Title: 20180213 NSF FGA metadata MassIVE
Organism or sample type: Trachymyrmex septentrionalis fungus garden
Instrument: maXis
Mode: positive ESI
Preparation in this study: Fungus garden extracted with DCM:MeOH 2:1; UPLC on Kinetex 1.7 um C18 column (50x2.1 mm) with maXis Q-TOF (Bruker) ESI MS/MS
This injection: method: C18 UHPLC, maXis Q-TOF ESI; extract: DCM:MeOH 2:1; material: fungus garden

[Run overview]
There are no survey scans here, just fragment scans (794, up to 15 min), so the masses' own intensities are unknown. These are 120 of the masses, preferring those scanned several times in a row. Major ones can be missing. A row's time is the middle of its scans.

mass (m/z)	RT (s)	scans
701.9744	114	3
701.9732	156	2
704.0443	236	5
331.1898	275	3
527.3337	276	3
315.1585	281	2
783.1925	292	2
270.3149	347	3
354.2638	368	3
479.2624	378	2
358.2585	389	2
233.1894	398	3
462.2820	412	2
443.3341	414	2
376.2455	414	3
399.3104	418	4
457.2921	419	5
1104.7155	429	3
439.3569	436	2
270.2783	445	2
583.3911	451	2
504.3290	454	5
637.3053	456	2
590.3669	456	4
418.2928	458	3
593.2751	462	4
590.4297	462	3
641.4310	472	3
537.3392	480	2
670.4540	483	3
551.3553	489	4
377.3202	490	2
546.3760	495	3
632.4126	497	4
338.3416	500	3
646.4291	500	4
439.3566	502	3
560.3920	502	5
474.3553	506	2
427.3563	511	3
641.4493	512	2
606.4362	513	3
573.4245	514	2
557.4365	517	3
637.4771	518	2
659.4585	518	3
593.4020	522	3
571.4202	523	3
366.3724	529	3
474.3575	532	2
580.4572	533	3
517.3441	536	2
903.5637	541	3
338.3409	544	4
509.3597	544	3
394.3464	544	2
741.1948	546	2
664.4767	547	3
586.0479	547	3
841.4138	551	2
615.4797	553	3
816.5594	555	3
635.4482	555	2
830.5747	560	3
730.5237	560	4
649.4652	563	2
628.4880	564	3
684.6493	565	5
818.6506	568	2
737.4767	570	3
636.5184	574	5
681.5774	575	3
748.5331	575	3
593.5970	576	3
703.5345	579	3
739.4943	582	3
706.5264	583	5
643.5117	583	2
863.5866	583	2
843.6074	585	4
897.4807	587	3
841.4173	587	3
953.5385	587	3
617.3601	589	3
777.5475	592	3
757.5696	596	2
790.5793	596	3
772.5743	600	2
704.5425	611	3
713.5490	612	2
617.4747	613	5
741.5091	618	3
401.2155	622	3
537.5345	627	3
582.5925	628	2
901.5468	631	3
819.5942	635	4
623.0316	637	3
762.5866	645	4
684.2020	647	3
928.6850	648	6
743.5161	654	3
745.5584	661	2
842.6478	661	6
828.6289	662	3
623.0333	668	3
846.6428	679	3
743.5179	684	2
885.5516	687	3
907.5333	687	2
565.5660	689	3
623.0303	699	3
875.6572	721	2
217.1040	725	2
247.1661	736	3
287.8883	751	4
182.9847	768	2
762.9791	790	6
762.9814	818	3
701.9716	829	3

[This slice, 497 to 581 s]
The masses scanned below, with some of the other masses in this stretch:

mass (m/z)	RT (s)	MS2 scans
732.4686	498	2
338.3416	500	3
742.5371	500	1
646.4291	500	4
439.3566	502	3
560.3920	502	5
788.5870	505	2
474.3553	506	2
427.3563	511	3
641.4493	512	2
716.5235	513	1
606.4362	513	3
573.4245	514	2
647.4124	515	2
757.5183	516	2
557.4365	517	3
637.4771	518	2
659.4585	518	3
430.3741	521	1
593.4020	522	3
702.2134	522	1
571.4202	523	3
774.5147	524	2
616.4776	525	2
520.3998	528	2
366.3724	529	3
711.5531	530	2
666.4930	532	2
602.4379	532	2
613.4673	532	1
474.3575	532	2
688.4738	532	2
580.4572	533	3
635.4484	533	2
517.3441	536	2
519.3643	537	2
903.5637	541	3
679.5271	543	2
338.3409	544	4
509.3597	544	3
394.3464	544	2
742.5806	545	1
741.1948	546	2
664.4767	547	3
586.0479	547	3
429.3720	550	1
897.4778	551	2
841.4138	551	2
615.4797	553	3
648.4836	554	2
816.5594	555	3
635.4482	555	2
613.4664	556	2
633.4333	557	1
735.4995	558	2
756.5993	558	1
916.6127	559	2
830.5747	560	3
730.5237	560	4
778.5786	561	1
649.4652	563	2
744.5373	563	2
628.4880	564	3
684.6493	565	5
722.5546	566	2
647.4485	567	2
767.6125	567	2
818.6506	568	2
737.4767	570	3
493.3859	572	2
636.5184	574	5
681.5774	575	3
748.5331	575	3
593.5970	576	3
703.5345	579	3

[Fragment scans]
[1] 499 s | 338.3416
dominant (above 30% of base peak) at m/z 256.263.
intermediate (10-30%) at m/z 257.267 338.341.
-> Likely formula C22H43NO ([M+H]+, ion C22H44NO+). Confidence 0.99.
Candidates for C22H43NO [M+H]+, with the chance of each:
0.53 N-cyclohexylhexadecanamide, CCCCCCCCCCCCCCCC(=O)NC1CCCCC1
0.47 none of these
Fragment ions:
338.341 = C22H44NO+ precursor
256.263 = C16H34NO+ loss of C6H10

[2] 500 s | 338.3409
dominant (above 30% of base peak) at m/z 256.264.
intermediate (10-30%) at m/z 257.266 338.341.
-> Likely formula C22H43NO ([M+H]+, ion C22H44NO+). Confidence 0.98.
Candidates for C22H43NO [M+H]+, with the chance of each:
0.53 N-cyclohexylhexadecanamide, CCCCCCCCCCCCCCCC(=O)NC1CCCCC1
0.47 none of these
Fragment ions:
338.341 = C22H44NO+ precursor
256.264 = C16H34NO+ loss of C6H10

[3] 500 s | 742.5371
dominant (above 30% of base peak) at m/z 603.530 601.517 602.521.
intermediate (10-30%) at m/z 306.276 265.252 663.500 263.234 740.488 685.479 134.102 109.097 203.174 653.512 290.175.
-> Fragments are those of a phosphatidylethanolamine. Mass fits PE 36:3, C41H76NO8P, as [M+H]+.
Fragment ions:
685.479 = C38H70O8P+ loss of C3H7N
653.512 = C35H74O8P+ loss of C6H3N
601.517 = C39H69O4+
306.276 = C20H36NO+
290.175 = C17H24NO3+
265.252 = C18H33O+

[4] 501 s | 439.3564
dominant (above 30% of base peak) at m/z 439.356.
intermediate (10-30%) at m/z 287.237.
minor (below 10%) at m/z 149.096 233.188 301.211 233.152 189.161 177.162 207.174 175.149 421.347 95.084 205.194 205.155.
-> Likely formula C30H46O2 ([M+H]+, ion C30H47O2+). Confidence 0.92.
Candidates for C30H46O2 [M+H]+, with the chance of each:
0.15 Olean-12-ene-3,11-dione, CC1(C)CCC2(C)CCC3(C)C(=CC(=O)C4C5(C)CCC(=O)C(C)(C)C5CCC43C)C2C1
0.09 CC1CCC2(C)CCC3(C)C(=CC(=O)C4C5(C)CCC(=O)C(C)(C)C5CCC43C)C2C1C
0.06 CC1(CO)CCC2(C)CCC3(C)C(=CC(=O)C4C5(C)CC=CC(C)(C)C5CCC43C)C2C1
0.70 none of these
Fragment ions:
439.356 = C30H47O2+ precursor
421.347 = C30H45O+ loss of H2O
287.237 = C20H31O+
233.188 = C16H25O+
233.152 = C15H21O2+
207.174 = C14H23O+
205.194 = C15H25+
177.162 = C13H21+
175.149 = C13H19+
149.096 = C10H13O+
95.084 = C7H11+

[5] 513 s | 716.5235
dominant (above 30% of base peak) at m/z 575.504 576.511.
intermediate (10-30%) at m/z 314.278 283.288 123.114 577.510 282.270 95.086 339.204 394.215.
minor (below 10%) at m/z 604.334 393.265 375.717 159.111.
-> PE 34:2, C39H74NO8P, [M+H]+; phosphatidylethanolamine by its class-specific fragments. Only the total of carbons and double bonds is known.
Fragment ions:
576.511 = C33H71NO4P+
575.504 = C37H67O4+
95.086 = C7H11+

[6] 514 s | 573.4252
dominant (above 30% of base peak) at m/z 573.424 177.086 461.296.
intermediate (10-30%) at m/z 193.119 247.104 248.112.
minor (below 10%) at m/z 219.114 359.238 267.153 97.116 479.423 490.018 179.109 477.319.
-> Tentative composition C32H58N2NaO5+. Another ion of the same compound would help confirm this. Confidence 0.53.
Fragment ions:
573.424 = C32H58N2NaO5+ precursor
479.423 = C29H55N2O3+ loss of C3H3NaO2
461.296 = C24H42N2NaO5+
247.104 = C11H16N2NaO3+
177.086 = C6H13N2O4+

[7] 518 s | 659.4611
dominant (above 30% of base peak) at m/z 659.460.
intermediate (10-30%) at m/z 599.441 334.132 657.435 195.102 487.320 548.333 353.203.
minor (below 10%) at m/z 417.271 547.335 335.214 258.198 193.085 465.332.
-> Tentative composition C36H64N2NaO7+. This spectrum alone may not be enough to confirm it. Confidence 0.68.
Fragment ions:
659.460 = C36H64N2NaO7+ precursor
547.335 = C28H48N2NaO7+
335.214 = C15H31N2O6+
195.102 = C11H15O3+
193.085 = C11H13O3+

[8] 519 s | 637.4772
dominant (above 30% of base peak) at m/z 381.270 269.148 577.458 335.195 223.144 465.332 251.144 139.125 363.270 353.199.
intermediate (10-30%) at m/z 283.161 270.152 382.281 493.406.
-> Neutral losses: C2H4O2 to 577.458.

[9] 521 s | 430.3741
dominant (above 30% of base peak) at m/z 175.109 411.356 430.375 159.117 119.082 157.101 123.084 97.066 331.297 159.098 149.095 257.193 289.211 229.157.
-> Tentative composition C29H49O2+. The selected precursor is its M+1 isotope peak.

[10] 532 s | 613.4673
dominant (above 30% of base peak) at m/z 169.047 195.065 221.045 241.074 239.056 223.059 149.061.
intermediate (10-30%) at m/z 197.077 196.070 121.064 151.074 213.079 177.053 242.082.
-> Tentative composition C35H65O8+.

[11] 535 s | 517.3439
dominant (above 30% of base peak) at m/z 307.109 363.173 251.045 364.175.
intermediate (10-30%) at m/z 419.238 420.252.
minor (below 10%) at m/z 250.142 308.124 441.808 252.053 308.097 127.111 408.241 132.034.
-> Likely formula C31H49O4P ([M+H]+, ion C31H50O4P+). Confidence 0.90.
Candidates for C31H49O4P [M+H]+, with the chance of each:
0.14 CC(C)OP(=O)(Oc1ccc(C(C)(C)C)cc1C(C)(C)C)Oc1ccc(C(C)(C)C)cc1C(C)(C)C (in silico)
0.06 CCCOP(=O)(Oc1ccc(C(C)(C)C)cc1C(C)(C)C)Oc1ccc(C(C)(C)C)cc1C(C)(C)C (in silico)
0.80 none of these
Fragment ions:
363.173 = C20H28O4P+
307.109 = C16H20O4P+
251.045 = C12H12O4P+
127.111 = C8H15O+

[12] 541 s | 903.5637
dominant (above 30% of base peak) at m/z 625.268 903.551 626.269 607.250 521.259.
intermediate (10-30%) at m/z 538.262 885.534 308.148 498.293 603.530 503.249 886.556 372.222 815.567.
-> Tentative composition C55H75N4O7+. This spectrum alone may not be enough to confirm it. Confidence 0.64.
Candidates for C55H74N4O7 [M+H]+, with the chance of each:
0.10 C=Cc1c(C)c2cc3nc(c4c5nc(cc6[nH]c(cc1[nH]2)c(C)c6CC)C(C)=C5C(=O)OC4(O)C(=O)OC)C(CCC(=O)OCC=C(C)CCCC(C)CCCC(C)CCCC(C)C)C3C
0.90 none of these
Fragment ions:
903.551 = C55H75N4O7+ precursor
625.268 = C35H37N4O7+
607.250 = C35H35N4O6+
521.259 = C30H37N2O6+
308.148 = C16H22NO5+

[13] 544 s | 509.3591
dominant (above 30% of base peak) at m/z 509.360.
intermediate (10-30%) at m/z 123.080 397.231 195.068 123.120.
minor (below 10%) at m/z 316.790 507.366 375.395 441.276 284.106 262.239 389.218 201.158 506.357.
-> Tentative composition C31H50NaO4+. Another ion of the same compound would help confirm this.

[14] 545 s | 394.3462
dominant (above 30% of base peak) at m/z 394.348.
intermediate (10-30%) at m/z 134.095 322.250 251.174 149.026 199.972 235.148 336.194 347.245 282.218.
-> [M+H]+ of C28H43N, probably DODPA, CC(C)(C)CC(C)(C)c1ccc(Nc2ccc(C(C)(C)CC(C)(C)C)cc2)cc1.

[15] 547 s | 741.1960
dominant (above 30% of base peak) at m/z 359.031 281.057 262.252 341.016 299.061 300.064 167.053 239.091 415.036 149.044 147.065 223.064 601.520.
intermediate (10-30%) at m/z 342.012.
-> Reads as siloxane background ion. This scan alone may not settle the call. Confidence 0.93.

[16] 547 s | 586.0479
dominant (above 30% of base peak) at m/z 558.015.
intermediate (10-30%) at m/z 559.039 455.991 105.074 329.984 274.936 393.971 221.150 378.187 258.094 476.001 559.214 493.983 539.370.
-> Neutral losses: HCN to 559.039, C2H4 to 558.015.

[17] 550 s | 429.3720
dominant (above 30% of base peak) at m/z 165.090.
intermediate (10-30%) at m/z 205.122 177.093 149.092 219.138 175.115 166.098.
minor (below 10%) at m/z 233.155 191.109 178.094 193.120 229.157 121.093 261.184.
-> Ion formula C29H49O2+; adduct and structure open. Confidence 0.99.
Fragment ions:
261.184 = C17H25O2+
233.155 = C15H21O2+
229.157 = C16H21O+
219.138 = C14H19O2+
205.122 = C13H17O2+
193.120 = C12H17O2+
165.090 = C10H13O2+

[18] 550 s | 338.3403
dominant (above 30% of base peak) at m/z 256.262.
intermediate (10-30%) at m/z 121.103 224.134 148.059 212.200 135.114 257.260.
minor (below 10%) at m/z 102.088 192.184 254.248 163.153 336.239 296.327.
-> Tentative composition C22H44NO+. Confidence 0.81.
Candidates for C22H43NO [M+H]+, with the chance of each:
0.14 N-cyclohexylhexadecanamide, CCCCCCCCCCCCCCCC(=O)NC1CCCCC1
0.86 none of these
Fragment ions:
256.262 = C16H34NO+ loss of C6H10
254.248 = C16H32NO+ loss of C6H12
212.200 = C13H26NO+

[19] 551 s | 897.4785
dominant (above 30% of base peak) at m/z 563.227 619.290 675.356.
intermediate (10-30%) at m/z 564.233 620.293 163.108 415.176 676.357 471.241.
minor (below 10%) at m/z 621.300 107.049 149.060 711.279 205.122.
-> Tentative composition C53H69O12+. Confidence 0.57.
Candidates for C53H68O12 [M+H]+, with the chance of each:
0.14 CC(C)(C)c1cc(CCC(=O)OCC(COC(=O)CCc2ccc(O)cc2)(COC(=O)CCc2ccc(O)cc2)COC(=O)CCc2cc(C(C)(C)C)c(O)c(C(C)(C)C)c2)ccc1O (in silico)
0.86 none of these
Fragment ions:
711.279 = C41H43O11+
675.356 = C40H51O9+
621.300 = C36H45O9+
619.290 = C36H43O9+
563.227 = C32H35O9+
471.241 = C20H39O12+
415.176 = C23H27O7+
205.122 = C13H17O2+
149.060 = C9H9O2+
107.049 = C7H7O+

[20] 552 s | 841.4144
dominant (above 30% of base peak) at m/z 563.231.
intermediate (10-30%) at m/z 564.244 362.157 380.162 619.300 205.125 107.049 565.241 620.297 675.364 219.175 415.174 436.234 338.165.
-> [M+H]+ of C49H60O12; best candidate, uncertain: CC(C)(C)c1cc(CCC(=O)OCC(COC(=O)CCc2ccc(O)cc2)(COC(=O)CCc2ccc(O)cc2)COC(=O)CCc2ccc(O)cc2)cc(C(C)(C)C)c1O. Confidence 0.59. Class: Carboxylic acids and derivatives. This scan alone may not settle the call.
Candidates for C49H60O12 [M+H]+, with the chance of each:
0.59 CC(C)(C)c1cc(CCC(=O)OCC(COC(=O)CCc2ccc(O)cc2)(COC(=O)CCc2ccc(O)cc2)COC(=O)CCc2ccc(O)cc2)cc(C(C)(C)C)c1O
0.41 none of these
Fragment ions:
675.364 = C44H51O6+
619.300 = C40H43O6+
565.241 = C32H37O9+
563.231 = C32H35O9+
415.174 = C23H27O7+
219.175 = C15H23O+
107.049 = C7H7O+

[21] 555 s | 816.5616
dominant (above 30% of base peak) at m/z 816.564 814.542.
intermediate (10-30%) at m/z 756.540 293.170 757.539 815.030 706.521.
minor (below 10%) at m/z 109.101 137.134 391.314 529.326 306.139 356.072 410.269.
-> Neutral losses: C2H4O2 to 756.540. Low-mass fragments fit 109.101 C8H13+.

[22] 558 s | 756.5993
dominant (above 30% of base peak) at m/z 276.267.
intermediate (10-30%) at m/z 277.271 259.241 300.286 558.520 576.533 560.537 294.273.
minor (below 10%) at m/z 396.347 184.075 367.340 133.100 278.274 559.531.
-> Likely formula C43H81NO9 ([M+H]+, ion C43H82NO9+). Confidence 0.97.
Fragment ions:
576.533 = C37H70NO3+
560.537 = C37H70NO2+
559.531 = C34H71O5+
396.347 = C24H46NO3+
276.267 = C19H34N+
259.241 = C19H31+
184.075 = C12H10NO+
133.100 = C10H13+

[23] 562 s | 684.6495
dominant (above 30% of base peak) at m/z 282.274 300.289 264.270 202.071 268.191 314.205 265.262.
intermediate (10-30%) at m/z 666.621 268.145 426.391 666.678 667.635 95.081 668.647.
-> Ion formula C42H86NO5+; adduct and structure open. Some main peaks are unassigned, so the spectrum may be mixed.

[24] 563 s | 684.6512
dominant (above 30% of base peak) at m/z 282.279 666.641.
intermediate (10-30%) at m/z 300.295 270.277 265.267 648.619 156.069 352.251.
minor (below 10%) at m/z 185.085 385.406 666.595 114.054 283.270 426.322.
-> Probably Cer 42:0;O4, C42H85NO5, as [M+H]+. Confidence 0.75.
Fragment ions:
666.641 = C42H84NO4+ loss of H2O
385.406 = C25H53O2+
282.279 = C18H36NO+
270.277 = C17H36NO+
114.054 = C5H8NO2+

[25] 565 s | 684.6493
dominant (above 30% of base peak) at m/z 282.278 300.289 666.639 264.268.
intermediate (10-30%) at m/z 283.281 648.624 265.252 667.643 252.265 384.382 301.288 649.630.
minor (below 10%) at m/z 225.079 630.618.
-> Tentatively the lipid Cer 42:0;O4 (C42H85NO5, [M+H]+). Confidence 0.52.
Fragment ions:
666.639 = C42H84NO4+ loss of H2O
648.624 = C42H82NO3+ loss of 2 H2O
630.618 = C42H80NO2+ loss of 3 H2O
384.382 = C24H50NO2+
301.288 = C22H37+
300.289 = C18H38NO2+
282.278 = C18H36NO+
265.252 = C18H33O+
264.268 = C18H34N+

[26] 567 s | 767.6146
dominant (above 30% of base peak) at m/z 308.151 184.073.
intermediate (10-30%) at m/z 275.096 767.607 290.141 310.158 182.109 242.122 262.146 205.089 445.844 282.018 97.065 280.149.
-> Low-mass fragments fit 97.065 C6H9O+.

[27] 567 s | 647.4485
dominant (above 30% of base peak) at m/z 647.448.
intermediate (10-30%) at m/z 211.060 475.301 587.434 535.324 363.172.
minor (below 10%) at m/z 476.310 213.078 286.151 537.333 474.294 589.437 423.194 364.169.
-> Likely formula C36H64O8 ([M+Na]+, ion C36H64NaO8+). This scan alone may not settle the call. Confidence 0.79.
Fragment ions:
647.448 = C36H64NaO8+ precursor
587.434 = C36H59O6+
535.324 = C28H48NaO8+
475.301 = C26H44NaO6+
211.060 = C10H11O5+

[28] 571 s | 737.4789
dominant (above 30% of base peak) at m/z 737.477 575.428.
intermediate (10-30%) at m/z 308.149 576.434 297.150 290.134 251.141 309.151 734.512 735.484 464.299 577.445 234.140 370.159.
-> Neutral losses: C6H10O5 to 575.428.

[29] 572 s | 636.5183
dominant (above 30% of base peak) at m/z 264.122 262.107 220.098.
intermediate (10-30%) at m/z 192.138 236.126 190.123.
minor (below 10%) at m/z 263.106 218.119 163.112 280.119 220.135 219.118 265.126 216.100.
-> Formula candidates: C38H70NO6+ 0.64. If right, neutral C38H66O6, [M+NH4]+. Assuming C38H70NO6+: fragments: 280.119 C14H18NO5+, 264.122 C14H18NO4+, 262.107 C14H16NO4+, 236.126 C13H18NO3+, 220.098 C12H14NO3+, 219.118 C17H15+, 218.119 C13H16NO2+, 216.100 C13H14NO2+, 192.138 C12H18NO+, 190.123 C12H16NO+, 163.112 C11H15O+.

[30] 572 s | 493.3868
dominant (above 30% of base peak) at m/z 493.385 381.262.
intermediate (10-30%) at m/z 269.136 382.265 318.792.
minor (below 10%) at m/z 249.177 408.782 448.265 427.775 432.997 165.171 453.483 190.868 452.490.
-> Likely formula C28H54O5 ([M+Na]+, ion C28H54NaO5+). This scan alone may not settle the call. Confidence 0.78.
Candidates for C28H54O5 [M+Na]+, with the chance of each:
0.17 2-ethylhexyl 6-[6-(2-ethylhexoxy)-6-oxohexoxy]hexanoate, CCCCC(CC)COC(=O)CCCCCOCCCCCC(=O)OCC(CC)CCCC
0.83 none of these
Fragment ions:
493.385 = C28H54NaO5+ precursor
381.262 = C20H38NaO5+

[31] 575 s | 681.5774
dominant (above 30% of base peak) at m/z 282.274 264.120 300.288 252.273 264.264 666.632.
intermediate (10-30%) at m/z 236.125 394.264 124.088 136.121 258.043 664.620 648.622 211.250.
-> Tentative composition C40H77N2O6+. Some main peaks are unassigned, so the spectrum may be mixed.

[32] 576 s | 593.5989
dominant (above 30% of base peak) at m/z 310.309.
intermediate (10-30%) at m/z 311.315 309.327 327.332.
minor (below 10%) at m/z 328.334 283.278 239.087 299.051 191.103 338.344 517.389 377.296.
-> Likely CCCCCCCCCCCCCCCCCC(=O)NCCNC(=O)CCCCCCCCCCCCCCCCC or a close isomer (C38H76N2O2, [M+H]+). Confidence 0.73.
Fragment ions:
310.309 = C20H40NO+
309.327 = C20H41N2+

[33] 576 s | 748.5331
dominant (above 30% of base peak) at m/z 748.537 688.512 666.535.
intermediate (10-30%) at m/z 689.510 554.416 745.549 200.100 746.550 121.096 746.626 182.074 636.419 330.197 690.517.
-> Neutral losses: C2H4O2 to 688.512. Low-mass fragments fit 121.096 C4H13N2O2+.

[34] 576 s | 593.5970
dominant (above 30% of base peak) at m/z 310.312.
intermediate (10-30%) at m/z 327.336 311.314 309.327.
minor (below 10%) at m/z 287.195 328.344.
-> Likely CCCCCCCCCCCCCCCCCC(=O)NCCNC(=O)CCCCCCCCCCCCCCCCC or a close isomer (C38H76N2O2, [M+H]+). Confidence 0.73.
Fragment ions:
327.336 = C20H43N2O+
310.312 = C20H40NO+
309.327 = C20H41N2+

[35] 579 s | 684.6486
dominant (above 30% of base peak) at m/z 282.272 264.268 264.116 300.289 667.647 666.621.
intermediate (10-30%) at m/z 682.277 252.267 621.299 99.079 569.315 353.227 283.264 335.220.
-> Tentative composition C42H86NO5+.

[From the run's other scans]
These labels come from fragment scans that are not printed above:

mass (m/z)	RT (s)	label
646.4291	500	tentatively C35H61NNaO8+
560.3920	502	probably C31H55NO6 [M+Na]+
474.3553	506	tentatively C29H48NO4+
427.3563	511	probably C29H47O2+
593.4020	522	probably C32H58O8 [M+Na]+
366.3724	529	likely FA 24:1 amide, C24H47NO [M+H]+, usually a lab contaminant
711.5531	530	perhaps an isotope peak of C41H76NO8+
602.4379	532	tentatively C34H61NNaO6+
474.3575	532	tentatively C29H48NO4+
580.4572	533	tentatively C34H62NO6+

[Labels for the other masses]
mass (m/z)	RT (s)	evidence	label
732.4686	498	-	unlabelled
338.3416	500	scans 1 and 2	probably C22H43NO [M+H]+
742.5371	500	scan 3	PE 36:3, C41H76NO8P [M+H]+
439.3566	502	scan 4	probably C30H46O2 [M+H]+
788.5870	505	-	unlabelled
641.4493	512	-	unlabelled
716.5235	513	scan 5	PE 34:2, C39H74NO8P [M+H]+
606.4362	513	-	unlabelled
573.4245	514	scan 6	tentatively C32H58N2NaO5+
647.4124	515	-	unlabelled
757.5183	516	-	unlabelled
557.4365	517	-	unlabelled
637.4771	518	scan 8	unlabelled
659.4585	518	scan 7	tentatively C36H64N2NaO7+
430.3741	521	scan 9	perhaps an isotope peak of C29H49O2+
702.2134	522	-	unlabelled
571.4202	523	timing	probably [M+H]+ of the molecule that gives 593.4020 (C32H58O8)
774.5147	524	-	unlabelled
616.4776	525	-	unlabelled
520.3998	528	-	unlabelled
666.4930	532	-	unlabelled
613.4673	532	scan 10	tentatively C35H65O8+
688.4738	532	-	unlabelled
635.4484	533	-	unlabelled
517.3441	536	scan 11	probably C31H49O4P [M+H]+
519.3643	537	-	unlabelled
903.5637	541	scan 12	tentatively C55H75N4O7+
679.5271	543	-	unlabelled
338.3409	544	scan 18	tentatively C22H44NO+
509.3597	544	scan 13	tentatively C31H50NaO4+
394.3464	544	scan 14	likely DODPA, C28H43N [M+H]+, usually a lab contaminant
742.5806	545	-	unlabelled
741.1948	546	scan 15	probably a siloxane background ion
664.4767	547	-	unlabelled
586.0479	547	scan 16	unlabelled
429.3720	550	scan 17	C29H49O2+
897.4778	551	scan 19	tentatively C53H69O12+
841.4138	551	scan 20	tentatively CC(C)(C)c1cc(CCC(=O)OCC(COC(=O)CCc2ccc(O)cc2)(COC(=O)CCc2ccc(O)cc2)COC(=O)CCc2ccc(O)cc2)cc(C(C)(C)C)c1O, C49H60O12 [M+H]+, usually a lab contaminant
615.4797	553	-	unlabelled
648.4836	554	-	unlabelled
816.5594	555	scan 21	unlabelled
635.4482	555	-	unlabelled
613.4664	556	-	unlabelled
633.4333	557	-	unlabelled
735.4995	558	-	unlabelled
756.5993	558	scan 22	probably C43H81NO9 [M+H]+
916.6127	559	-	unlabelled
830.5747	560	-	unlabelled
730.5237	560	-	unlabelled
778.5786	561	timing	probably [M+Na]+ of the molecule that gives 756.5993 (C43H81NO9)
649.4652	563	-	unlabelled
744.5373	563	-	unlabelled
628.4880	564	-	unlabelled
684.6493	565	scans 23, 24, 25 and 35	likely Cer 42:0;O4, C42H85NO5 [M+H]+
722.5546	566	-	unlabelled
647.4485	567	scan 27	probably C36H64O8 [M+Na]+
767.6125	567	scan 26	unlabelled
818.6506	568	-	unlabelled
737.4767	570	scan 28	unlabelled
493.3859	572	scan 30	probably C28H54O5 [M+Na]+
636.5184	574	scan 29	unlabelled
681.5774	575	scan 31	tentatively C40H77N2O6+ (the spectrum may be mixed)
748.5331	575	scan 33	unlabelled
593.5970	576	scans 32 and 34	likely CCCCCCCCCCCCCCCCCC(=O)NCCNC(=O)CCCCCCCCCCCCCCCCC or an isomer, C38H76N2O2 [M+H]+, usually a lab contaminant
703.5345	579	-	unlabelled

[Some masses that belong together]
- At 522 s, 2 masses probably come from one molecule, C32H58O8: 593.4020 [M+Na]+ and 571.4202 [M+H]+.
- At 558 s, 2 masses probably come from one molecule, C43H81NO9: 756.5993 [M+H]+ and 778.5786 [M+Na]+.